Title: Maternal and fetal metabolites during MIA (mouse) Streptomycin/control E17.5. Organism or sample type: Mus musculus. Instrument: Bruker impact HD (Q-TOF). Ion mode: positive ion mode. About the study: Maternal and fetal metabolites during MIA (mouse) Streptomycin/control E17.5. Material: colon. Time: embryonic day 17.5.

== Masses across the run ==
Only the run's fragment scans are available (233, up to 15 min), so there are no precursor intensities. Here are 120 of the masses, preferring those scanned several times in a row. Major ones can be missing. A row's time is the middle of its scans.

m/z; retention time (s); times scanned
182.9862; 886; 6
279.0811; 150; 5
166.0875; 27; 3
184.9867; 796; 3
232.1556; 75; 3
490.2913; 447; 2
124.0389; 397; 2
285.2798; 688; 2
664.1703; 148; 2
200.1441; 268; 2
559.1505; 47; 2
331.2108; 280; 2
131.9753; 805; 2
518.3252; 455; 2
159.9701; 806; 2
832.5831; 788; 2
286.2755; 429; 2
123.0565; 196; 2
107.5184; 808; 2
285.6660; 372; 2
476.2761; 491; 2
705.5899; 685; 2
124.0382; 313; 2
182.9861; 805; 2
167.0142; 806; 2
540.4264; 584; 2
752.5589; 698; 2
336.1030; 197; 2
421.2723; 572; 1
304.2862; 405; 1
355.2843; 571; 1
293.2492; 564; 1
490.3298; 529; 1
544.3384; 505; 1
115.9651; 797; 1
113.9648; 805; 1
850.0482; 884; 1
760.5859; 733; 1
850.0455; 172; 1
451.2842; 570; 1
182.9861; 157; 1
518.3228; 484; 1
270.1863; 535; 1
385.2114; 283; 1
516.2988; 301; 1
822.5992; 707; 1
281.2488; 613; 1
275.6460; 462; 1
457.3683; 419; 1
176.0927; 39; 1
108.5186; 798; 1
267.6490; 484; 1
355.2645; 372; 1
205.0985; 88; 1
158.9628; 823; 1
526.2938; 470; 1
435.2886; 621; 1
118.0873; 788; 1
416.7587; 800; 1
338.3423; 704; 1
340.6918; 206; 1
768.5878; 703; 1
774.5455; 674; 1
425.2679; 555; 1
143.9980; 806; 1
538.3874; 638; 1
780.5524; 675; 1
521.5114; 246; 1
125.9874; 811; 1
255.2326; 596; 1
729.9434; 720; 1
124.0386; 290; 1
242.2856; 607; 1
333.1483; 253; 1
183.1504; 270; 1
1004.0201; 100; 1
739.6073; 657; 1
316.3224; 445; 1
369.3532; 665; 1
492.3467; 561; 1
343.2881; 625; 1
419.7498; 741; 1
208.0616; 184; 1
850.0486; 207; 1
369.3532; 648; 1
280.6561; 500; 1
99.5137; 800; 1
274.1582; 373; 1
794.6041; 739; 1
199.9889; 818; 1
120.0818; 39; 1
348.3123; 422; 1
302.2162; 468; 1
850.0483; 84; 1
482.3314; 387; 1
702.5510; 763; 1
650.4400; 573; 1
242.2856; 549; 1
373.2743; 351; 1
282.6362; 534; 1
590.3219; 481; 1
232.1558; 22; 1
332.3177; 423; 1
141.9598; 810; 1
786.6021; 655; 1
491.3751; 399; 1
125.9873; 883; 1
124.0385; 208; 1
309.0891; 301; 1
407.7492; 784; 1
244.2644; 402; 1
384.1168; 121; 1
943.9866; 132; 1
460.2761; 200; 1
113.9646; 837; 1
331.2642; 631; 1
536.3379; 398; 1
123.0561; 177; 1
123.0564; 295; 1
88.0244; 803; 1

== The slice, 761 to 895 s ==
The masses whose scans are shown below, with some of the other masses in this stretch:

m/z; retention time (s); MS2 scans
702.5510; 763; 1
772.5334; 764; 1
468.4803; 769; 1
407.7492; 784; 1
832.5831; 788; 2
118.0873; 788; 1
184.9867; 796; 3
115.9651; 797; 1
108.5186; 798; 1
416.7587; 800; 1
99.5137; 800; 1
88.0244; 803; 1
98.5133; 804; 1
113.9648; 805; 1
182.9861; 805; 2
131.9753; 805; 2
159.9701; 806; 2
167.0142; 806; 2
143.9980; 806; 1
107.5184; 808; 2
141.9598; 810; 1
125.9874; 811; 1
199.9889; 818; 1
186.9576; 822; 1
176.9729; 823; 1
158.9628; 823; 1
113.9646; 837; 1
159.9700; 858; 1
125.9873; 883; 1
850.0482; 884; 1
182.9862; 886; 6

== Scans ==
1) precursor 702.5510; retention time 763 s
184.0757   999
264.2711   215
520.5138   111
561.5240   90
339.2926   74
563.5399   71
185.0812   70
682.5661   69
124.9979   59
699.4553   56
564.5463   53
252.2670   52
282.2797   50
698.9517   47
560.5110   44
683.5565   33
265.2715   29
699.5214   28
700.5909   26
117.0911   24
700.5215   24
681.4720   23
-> Tentative composition C39H77NO7P+. Class: Glycerophospholipids.
Peaks: 184.0757 = C12H10NO+; 264.2711 = C18H34N+; 282.2797 = C18H36NO+; 561.5240 = C37H69O3+; 563.5399 = C37H71O3+

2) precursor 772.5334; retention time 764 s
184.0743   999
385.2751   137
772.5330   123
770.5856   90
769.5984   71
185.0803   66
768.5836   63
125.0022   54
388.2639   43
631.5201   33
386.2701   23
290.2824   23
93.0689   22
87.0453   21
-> Ion C45H75NO7P+, likely [M+H]+ of C45H74NO7P; structure open. Class: Glycerophospholipids.
Peaks: 184.0743 = C5H15NO4P+; 772.5330 = C45H75NO7P+ precursor

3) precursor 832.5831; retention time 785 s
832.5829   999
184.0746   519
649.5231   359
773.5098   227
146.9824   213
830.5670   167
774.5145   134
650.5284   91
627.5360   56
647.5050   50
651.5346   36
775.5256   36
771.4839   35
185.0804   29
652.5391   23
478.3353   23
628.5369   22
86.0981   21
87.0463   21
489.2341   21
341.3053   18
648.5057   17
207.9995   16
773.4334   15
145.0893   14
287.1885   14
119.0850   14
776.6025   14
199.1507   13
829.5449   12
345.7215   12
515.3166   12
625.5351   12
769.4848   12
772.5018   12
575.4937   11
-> Tentative composition C46H84NNaO8P+.
Peaks: 146.9824 = C2H5NaO4P+; 773.5098 = C43H75NaO8P+ (loss of C3H9N); 775.5256 = C43H77NaO8P+ (loss of C3H7N); 832.5829 = C46H84NNaO8P+ precursor

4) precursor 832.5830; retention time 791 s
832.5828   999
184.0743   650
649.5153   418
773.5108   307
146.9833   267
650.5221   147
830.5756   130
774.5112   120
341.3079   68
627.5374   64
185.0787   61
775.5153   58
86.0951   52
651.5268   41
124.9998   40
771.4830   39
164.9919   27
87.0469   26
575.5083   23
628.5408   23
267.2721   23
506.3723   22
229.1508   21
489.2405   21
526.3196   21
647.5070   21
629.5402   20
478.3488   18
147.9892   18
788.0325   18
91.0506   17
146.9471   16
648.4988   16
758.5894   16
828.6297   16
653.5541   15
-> Tentative composition C46H84NNaO8P+.
Peaks: 164.9919 = C2H7NaO5P+; 650.5221 = C37H74NNaO4P+; 773.5108 = C43H75NaO8P+ (loss of C3H9N)

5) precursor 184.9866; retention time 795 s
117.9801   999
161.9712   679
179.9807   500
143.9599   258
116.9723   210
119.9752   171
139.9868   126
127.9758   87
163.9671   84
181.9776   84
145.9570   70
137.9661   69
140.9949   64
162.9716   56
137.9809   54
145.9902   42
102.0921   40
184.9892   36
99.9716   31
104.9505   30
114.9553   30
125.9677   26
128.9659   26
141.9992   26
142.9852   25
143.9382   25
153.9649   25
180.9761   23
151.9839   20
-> Likely inorganic or metal-containing ion.

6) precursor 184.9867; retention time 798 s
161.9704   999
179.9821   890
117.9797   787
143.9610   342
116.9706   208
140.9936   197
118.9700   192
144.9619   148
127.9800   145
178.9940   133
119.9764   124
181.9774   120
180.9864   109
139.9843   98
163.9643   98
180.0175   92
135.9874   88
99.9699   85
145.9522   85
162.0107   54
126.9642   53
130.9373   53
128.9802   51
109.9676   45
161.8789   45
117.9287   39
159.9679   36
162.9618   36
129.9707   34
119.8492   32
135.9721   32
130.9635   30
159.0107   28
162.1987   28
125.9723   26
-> Likely inorganic or metal-containing ion.

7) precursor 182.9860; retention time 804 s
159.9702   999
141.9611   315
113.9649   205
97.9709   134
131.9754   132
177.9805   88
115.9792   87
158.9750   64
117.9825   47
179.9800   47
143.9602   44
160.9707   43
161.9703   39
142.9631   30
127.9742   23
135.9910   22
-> Likely inorganic or metal-containing ion.

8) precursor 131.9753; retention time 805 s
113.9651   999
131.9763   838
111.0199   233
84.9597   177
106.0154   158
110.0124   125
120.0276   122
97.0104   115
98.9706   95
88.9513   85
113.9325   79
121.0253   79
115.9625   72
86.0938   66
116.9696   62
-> Reads as iron adduct ion (FeC2H6NO2+). This scan alone may not settle the call.

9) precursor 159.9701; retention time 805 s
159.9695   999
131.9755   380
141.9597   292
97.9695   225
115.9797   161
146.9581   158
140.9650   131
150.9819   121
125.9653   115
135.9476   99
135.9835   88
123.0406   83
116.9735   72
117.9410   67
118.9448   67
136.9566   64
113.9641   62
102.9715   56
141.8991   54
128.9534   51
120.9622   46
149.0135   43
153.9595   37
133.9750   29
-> Tentative composition C4H2NO4S+.

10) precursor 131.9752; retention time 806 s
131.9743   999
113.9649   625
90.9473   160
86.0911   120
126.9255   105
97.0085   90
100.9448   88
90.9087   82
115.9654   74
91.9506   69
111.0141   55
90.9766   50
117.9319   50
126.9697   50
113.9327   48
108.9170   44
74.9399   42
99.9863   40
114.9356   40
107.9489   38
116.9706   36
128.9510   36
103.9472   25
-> Likely inorganic or metal-containing ion. This scan alone may not settle the call.

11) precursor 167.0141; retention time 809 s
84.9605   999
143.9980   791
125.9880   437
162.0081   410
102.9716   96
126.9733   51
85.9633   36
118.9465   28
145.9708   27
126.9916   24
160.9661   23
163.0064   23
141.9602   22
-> Reads as manganese adduct ion (MnC6H10NO+).

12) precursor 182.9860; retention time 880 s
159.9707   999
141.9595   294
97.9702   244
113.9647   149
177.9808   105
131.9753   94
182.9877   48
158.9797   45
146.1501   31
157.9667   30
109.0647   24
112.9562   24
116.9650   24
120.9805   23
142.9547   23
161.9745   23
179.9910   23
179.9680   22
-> Likely inorganic or metal-containing ion.

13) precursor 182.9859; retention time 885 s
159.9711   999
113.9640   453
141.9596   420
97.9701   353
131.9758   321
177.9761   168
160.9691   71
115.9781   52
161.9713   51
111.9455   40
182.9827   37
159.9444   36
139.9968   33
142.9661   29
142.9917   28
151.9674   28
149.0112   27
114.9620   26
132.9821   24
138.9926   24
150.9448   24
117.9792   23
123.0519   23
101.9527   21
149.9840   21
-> Likely inorganic or metal-containing ion.

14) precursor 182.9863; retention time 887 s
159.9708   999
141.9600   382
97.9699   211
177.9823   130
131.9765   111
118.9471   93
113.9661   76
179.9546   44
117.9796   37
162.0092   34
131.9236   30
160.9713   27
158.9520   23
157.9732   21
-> Likely inorganic or metal-containing ion.

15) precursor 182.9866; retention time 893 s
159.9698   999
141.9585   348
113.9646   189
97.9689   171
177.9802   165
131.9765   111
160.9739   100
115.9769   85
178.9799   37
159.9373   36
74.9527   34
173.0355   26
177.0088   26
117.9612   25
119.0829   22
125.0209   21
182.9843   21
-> Likely inorganic or metal-containing ion.

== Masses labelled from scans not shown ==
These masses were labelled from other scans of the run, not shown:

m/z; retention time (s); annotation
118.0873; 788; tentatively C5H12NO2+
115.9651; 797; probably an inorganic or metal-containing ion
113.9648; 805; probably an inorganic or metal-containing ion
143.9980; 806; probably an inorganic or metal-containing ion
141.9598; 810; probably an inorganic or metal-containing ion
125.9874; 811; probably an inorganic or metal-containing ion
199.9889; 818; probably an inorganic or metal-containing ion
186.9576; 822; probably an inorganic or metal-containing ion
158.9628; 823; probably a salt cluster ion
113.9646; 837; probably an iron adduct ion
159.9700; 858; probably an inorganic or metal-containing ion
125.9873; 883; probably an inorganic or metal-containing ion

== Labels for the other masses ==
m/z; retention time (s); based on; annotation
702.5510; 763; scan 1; tentatively C39H77NO7P+
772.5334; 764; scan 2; probably C45H74NO7P [M+H]+
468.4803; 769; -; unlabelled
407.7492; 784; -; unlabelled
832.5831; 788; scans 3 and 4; tentatively C46H84NNaO8P+
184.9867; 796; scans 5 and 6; probably an inorganic or metal-containing ion
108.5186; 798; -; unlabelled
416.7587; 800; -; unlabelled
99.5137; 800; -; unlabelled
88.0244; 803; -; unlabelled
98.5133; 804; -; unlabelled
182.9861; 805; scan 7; probably an inorganic or metal-containing ion
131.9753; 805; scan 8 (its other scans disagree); probably an iron adduct ion
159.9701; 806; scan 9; tentatively C4H2NO4S+
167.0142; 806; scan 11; probably a manganese adduct ion
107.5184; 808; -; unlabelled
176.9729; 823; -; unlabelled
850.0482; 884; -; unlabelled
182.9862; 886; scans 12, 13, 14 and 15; probably an inorganic or metal-containing ion